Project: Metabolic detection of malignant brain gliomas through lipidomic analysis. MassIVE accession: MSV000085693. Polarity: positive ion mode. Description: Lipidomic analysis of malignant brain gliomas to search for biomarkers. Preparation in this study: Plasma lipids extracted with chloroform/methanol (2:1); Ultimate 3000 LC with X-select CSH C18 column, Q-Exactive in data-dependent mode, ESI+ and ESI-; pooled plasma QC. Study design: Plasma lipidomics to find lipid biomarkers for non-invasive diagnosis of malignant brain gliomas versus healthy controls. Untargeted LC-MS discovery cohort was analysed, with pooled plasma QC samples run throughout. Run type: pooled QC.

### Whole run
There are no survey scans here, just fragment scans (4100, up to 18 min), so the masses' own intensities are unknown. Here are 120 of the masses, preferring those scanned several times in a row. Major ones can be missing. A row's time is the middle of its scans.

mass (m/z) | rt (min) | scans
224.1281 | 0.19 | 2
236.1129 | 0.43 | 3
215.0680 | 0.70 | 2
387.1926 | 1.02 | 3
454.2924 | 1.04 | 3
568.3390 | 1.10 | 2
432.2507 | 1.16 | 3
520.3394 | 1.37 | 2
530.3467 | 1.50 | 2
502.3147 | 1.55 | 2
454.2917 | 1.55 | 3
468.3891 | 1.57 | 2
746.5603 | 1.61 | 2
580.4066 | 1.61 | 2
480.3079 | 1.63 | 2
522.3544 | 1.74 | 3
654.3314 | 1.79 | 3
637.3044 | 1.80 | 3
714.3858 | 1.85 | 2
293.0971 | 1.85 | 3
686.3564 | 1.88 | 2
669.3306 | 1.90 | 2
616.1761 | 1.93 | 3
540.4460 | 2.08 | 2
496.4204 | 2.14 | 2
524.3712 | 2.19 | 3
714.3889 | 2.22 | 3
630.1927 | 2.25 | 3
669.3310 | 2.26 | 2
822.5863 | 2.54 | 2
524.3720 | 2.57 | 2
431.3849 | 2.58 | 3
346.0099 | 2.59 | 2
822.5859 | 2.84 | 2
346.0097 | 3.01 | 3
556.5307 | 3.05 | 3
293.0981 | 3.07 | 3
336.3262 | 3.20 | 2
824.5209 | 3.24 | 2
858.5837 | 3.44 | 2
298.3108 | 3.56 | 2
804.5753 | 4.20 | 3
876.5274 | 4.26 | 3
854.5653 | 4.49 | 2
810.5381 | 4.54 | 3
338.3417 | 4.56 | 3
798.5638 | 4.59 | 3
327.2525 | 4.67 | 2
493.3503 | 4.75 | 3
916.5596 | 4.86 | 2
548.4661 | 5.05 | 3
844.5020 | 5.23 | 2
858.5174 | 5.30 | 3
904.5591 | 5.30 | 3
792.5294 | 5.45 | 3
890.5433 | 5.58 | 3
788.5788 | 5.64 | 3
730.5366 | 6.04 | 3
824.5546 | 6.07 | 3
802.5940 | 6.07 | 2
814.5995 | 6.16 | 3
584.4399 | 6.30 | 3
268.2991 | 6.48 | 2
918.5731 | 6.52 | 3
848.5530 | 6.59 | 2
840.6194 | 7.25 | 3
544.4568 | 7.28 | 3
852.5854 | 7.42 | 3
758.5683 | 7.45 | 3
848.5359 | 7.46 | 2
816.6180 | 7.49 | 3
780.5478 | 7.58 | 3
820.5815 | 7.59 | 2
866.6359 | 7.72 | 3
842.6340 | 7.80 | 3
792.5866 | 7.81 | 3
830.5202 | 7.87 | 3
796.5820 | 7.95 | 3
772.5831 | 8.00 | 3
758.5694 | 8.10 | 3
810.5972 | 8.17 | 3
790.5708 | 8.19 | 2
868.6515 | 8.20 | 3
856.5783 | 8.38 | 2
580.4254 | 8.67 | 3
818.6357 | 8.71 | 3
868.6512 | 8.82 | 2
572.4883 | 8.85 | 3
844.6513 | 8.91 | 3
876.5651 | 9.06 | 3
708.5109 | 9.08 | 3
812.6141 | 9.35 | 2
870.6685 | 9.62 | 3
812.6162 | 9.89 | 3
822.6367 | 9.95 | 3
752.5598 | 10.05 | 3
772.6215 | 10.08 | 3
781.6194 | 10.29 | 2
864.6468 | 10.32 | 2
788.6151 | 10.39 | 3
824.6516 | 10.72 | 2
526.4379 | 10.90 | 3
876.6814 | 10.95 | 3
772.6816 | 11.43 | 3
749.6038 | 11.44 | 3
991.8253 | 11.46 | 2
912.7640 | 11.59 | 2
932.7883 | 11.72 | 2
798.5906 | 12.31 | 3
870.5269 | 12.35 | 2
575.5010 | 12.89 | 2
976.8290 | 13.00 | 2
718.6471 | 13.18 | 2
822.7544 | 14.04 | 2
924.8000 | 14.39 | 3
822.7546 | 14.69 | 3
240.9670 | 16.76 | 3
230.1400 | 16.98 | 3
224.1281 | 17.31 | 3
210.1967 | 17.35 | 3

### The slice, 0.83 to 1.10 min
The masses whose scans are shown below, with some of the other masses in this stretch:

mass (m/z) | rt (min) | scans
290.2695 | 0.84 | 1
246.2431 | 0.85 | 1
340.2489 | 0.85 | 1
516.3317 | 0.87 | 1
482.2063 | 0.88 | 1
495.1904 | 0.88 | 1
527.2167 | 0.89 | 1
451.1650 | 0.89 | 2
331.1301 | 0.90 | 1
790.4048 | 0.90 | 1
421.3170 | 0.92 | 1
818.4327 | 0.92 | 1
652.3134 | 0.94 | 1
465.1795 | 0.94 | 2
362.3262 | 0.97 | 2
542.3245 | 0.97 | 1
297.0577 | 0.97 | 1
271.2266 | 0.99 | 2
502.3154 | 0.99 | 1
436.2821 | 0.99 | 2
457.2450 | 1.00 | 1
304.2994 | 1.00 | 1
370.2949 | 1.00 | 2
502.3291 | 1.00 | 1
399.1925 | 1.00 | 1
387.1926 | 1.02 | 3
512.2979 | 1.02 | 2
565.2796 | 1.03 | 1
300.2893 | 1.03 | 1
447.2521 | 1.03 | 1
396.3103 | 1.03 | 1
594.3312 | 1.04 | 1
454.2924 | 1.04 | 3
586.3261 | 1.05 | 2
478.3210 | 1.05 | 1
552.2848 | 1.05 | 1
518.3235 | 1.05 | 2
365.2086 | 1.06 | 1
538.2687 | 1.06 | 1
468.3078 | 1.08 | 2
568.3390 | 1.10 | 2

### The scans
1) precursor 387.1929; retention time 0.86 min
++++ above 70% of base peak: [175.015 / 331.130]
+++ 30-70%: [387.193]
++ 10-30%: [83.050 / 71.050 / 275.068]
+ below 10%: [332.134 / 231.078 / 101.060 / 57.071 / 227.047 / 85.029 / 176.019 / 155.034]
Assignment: Best ion formula, uncertain: C21H27N2O5+.
Peak formulas, by exact mass:
  387.193 C21H27N2O5+ (precursor)
  331.130 C17H19N2O5+ (loss of C4H8)
  275.068 C13H11N2O5+ (loss of C8H16)
  231.078 C12H11N2O3+ (loss of C9H16O2)
  227.047 C12H7N2O3+ (loss of C9H20O2)
  101.060 C5H9O2+
  85.029 C4H5O2+
  83.050 C5H7O+
  71.050 C4H7O+
  57.071 C4H9+

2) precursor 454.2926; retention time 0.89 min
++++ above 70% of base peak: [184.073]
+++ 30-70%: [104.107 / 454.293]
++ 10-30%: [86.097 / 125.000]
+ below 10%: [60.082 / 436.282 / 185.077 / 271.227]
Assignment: LPC 13:0, C21H44NO7P, [M+H]+; lysophosphatidylcholine by its class-specific fragments.
Peak formulas, by exact mass:
  454.293 C21H45NO7P+ (precursor)
  436.282 C21H43NO6P+ (loss of H2O)
  184.073 C5H15NO4P+
  125.000 C2H6O4P+
  104.107 C5H14NO+
  86.097 C5H12N+
  60.082 C3H10N+

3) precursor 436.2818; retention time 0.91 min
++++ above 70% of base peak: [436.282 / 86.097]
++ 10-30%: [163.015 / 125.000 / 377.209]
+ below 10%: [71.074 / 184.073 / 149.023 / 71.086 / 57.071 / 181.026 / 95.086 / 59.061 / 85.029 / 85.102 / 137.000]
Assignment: Appears at about the same time as scan 2, and together they fit one molecule, C21H44NO7P, as [M+H]+ there and [M+H-H2O]+ here. A weak lead: LPC 13:0, C21H44NO7P, [M+H-H2O]+. This ion alone may not settle the call.
Peak formulas, by exact mass:
  436.282 C21H43NO6P+ (precursor)
  377.209 C18H34O6P+ (loss of C3H9N)
  184.073 C5H15NO4P+
  181.026 C5H10O5P+
  163.015 C5H8O4P+
  149.023 C8H5O3+
  125.000 C2H6O4P+
  95.086 C7H11+
  86.097 C5H12N+
  71.086 C5H11+
  57.071 C4H9+

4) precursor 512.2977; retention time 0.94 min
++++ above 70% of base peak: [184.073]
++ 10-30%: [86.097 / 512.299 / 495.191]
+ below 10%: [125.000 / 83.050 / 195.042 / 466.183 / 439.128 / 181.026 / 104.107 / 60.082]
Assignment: A weak lead: LPC 15:1;O2 or its isomer PC O-15:1;O2, C23H46NO9P, [M+H]+.
Peak formulas, by exact mass:
  512.299 C23H47NO9P+ (precursor)
  195.042 C6H12O5P+
  184.073 C5H15NO4P+
  125.000 C2H6O4P+
  86.097 C5H12N+
  83.050 C5H7O+

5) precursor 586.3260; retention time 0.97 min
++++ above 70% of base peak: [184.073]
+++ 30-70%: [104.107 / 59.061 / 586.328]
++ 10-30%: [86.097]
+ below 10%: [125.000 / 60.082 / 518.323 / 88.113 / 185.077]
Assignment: Fragments with one fitting formula: 104.107 C5H14NO+, 86.097 C5H12N+, 60.082 C3H10N+, 59.061 C2H7N2+. Often a marker: 104.107 (choline); isomers are possible. No formula scored well. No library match.

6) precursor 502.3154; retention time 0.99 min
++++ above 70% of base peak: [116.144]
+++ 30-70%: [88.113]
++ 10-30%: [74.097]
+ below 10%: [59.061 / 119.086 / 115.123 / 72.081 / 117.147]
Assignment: Best ion formula, uncertain: C29H44NO6+. A better scan would help confirm this.
Peak formulas, by exact mass:
  119.086 C9H11+

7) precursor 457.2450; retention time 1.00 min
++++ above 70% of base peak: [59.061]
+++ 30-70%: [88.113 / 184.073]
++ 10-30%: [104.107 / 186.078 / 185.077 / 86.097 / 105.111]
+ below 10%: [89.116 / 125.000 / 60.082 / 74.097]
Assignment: Fragments with one fitting formula: 104.107 C5H14NO+, 88.113 C5H14N+, 86.097 C5H12N+, 59.061 C2H7N2+. Often a marker: 104.107 (choline); isomers are possible. Ranked ion formulas (unconfirmed): C22H38N2O6P+, score 0.19. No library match.

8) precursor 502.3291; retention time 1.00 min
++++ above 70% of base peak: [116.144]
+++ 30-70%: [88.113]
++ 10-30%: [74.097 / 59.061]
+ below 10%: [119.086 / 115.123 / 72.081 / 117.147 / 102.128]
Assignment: Fragments with one fitting formula: 119.086 C9H11+, 116.144 C7H18N+, 88.113 C5H14N+, 74.097 C4H12N+, 59.061 C2H7N2+. No formula scored well. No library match.

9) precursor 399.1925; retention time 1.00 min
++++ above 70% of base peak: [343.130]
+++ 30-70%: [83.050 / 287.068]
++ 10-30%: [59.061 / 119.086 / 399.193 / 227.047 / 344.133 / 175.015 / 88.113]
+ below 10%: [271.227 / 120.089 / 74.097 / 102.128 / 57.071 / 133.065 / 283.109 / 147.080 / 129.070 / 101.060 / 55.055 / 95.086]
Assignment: Neutral losses: C4H8 to 343.130. Fragments with one fitting formula: 119.086 C9H11+, 102.128 C6H16N+, 88.113 C5H14N+, 74.097 C4H12N+, 59.061 C2H7N2+, 57.071 C4H9+. Ranked ion formulas (unconfirmed): C22H27N2O5+, score 0.16. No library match.

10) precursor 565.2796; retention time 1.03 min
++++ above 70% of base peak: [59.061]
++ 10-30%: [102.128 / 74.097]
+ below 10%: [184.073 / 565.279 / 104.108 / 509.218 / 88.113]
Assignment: Fragments with one fitting formula: 104.108 C5H14NO+, 102.128 C6H16N+, 74.097 C4H12N+, 59.061 C2H7N2+. No formula scored well. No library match.

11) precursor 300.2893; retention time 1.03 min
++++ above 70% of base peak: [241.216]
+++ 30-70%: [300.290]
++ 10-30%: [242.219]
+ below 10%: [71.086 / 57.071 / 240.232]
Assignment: Ion C18H38NO2+, likely [M]+ of C18H38NO2; structure open.
Chance of each structure for C18H38NO2 [M]+:
  trimethyl(2-tridecanoyloxyethyl)azanium, CCCCCCCCCCCCC(=O)OCC[N+](C)(C)C (in silico) 0.20
  none of these 0.80
Peak formulas, by exact mass:
  300.290 C18H38NO2+ (precursor)
  241.216 C15H29O2+ (loss of C3H9N)

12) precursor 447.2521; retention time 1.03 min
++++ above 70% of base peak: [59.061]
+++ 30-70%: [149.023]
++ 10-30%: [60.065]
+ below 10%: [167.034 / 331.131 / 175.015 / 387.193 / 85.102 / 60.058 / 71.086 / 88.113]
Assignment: Fragments with one fitting formula: 59.061 C2H7N2+. Ranked ion formulas (unconfirmed): C21H39N2O6S+, score 0.11. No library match.

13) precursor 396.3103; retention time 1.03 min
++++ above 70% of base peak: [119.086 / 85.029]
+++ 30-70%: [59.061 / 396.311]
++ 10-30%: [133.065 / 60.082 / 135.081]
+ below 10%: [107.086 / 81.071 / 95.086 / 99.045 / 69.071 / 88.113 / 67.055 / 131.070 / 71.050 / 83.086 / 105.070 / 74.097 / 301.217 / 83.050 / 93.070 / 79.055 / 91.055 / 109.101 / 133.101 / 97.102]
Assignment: Best ion formula, uncertain: C23H42NO4+.
Peak formulas, by exact mass:
  396.311 C23H42NO4+ (precursor)
  301.217 C20H29O2+
  135.081 C9H11O+
  133.065 C9H9O+
  131.070 C6H11O3+
  119.086 C9H11+
  107.086 C8H11+
  105.070 C8H9+
  99.045 C5H7O2+
  95.086 C7H11+
  88.113 C5H14N+
  85.029 C4H5O2+
  83.086 C6H11+
  81.071 C6H9+
  74.097 C4H12N+
  71.050 C4H7O+
  69.071 C5H9+
  67.055 C5H7+
  60.082 C3H10N+

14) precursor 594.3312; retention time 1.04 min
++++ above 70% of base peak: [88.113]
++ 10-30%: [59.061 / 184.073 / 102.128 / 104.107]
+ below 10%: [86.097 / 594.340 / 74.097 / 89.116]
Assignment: Fragments with one fitting formula: 104.107 C5H14NO+, 102.128 C6H16N+, 88.113 C5H14N+, 86.097 C5H12N+, 59.061 C2H7N2+. No formula scored well. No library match.

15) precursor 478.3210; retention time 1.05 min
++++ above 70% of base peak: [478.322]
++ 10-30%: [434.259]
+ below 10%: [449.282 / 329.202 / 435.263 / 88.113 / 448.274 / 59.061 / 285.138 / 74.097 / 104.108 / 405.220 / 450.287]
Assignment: Tentatively CCN=C1C=CC(=C(c2ccc(N(CC)CC)cc2)c2ccc(N(CC)CC)cc2)c2ccccc21 (C33H39N3, [M+H]+). Class: Benzene and substituted derivatives.
Chance of each structure:
  CCN=C1C=CC(=C(c2ccc(N(CC)CC)cc2)c2ccc(N(CC)CC)cc2)c2ccccc21 as [M+H]+ 0.51
  cascade blue, CCNc1cc(C(=C2C=CC(=[N+](CC)CC)C=C2)c2ccc(N(CC)CC)cc2)cc2ccccc12 as [M]+ 0.08
  CCN=C1C=C(c2ccc(N(CC)CC)cc2)C(=Cc2ccc(N(CC)CC)cc2)c2ccccc21 as [M+H]+ 0.06
  none of these 0.35
Peak formulas, by exact mass:
  478.322 C33H40N3+ (precursor)
  449.282 C31H35N3+•
  448.274 C31H34N3+ (loss of C2H6)
  434.259 C30H32N3+ (loss of C3H8)
  329.202 C23H25N2+ (loss of C10H15N)
  285.138 C20H17N2+ (loss of C13H23N)
  88.113 C5H14N+
  74.097 C4H12N+
  59.061 C2H7N2+

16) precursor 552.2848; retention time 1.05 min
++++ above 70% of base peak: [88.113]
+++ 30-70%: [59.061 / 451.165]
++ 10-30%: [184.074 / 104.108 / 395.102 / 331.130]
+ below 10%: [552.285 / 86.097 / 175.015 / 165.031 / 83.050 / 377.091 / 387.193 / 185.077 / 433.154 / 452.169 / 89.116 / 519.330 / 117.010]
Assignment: Fragments with one fitting formula: 104.108 C5H14NO+, 88.113 C5H14N+, 86.097 C5H12N+, 59.061 C2H7N2+. No formula scored well. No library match.

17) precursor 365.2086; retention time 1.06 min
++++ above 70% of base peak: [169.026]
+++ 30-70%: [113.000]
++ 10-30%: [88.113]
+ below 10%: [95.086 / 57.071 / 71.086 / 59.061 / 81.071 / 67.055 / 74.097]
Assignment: Fragments with one fitting formula: 95.086 C7H11+, 88.113 C5H14N+, 57.071 C4H9+. No formula scored well. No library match.

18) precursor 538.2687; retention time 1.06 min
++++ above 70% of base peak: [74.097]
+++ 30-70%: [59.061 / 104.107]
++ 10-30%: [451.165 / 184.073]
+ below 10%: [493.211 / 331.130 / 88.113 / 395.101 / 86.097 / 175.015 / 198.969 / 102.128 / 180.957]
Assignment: Fragments with one fitting formula: 104.107 C5H14NO+, 88.113 C5H14N+, 86.097 C5H12N+, 74.097 C4H12N+, 59.061 C2H7N2+. Often a marker: 104.107 (choline); isomers are possible. No formula scored well. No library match.

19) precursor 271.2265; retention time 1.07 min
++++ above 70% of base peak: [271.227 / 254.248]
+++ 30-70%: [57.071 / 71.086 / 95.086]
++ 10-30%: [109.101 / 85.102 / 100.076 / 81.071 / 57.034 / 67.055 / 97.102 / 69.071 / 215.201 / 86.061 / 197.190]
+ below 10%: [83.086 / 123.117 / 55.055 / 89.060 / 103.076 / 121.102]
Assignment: The ion is C16H31O3+. Class: Glycerolipids.
Peak formulas, by exact mass:
  271.227 C16H31O3+ (precursor)
  215.201 C13H27O2+ (loss of C3H4O)
  197.190 C13H25O+ (loss of C3H6O2)
  123.117 C9H15+ (loss of C7H16O3)
  109.101 C8H13+ (loss of C8H18O3)
  103.076 C5H11O2+ (loss of C11H20O)
  97.102 C7H13+ (loss of C9H18O3)
  95.086 C7H11+ (loss of C9H20O3)
  85.102 C6H13+ (loss of C10H18O3)
  83.086 C6H11+ (loss of C10H20O3)
  81.071 C6H9+ (loss of C10H22O3)
  71.086 C5H11+
  69.071 C5H9+
  67.055 C5H7+
  57.071 C4H9+
  57.034 C3H5O+
  55.055 C4H7+

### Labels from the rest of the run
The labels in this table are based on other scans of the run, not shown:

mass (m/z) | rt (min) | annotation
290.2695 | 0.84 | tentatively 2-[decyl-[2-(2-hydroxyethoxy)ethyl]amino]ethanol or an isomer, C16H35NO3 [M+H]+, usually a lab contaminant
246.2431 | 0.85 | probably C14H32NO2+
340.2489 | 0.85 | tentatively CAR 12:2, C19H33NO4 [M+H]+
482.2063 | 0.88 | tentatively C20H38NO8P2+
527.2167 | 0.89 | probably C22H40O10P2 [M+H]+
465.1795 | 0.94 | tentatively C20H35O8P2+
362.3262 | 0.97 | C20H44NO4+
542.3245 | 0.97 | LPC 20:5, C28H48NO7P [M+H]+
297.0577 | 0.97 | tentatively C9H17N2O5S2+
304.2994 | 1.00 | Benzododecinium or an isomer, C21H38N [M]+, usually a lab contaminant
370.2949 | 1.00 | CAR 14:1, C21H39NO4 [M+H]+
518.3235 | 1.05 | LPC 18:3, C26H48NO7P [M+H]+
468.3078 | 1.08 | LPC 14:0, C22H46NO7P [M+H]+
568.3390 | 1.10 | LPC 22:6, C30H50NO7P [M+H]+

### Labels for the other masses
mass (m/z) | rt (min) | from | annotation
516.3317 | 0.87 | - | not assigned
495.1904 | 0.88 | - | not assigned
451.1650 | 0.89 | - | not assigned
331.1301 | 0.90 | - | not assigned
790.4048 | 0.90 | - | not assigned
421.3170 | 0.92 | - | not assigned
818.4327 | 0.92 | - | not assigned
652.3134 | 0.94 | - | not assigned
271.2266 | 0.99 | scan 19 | C16H31O3+
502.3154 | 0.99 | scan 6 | tentatively C29H44NO6+
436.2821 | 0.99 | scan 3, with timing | probably [M+H-H2O]+ of the molecule that gives 454.2924 (LPC 13:0)
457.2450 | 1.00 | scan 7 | not assigned
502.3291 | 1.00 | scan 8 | not assigned
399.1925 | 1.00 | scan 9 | not assigned
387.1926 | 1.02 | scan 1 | tentatively C21H27N2O5+
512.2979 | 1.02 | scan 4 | tentatively LPC 15:1;O2 or its isomer PC O-15:1;O2, C23H46NO9P [M+H]+
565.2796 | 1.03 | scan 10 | not assigned
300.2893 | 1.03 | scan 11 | probably C18H38NO2 [M]+
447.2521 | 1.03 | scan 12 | not assigned
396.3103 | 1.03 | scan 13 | tentatively C23H42NO4+
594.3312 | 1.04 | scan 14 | not assigned
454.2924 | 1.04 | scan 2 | LPC 13:0, C21H44NO7P [M+H]+
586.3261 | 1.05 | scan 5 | not assigned
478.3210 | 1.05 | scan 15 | tentatively CCN=C1C=CC(=C(c2ccc(N(CC)CC)cc2)c2ccc(N(CC)CC)cc2)c2ccccc21, C33H39N3 [M+H]+, usually a lab contaminant
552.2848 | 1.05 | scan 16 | not assigned
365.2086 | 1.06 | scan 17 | not assigned
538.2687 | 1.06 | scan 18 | not assigned

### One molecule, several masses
- At 1.04 min, 2 masses probably come from one molecule, LPC 13:0 (C21H44NO7P): 454.2924 [M+H]+ and 436.2821 [M+H-H2O]+.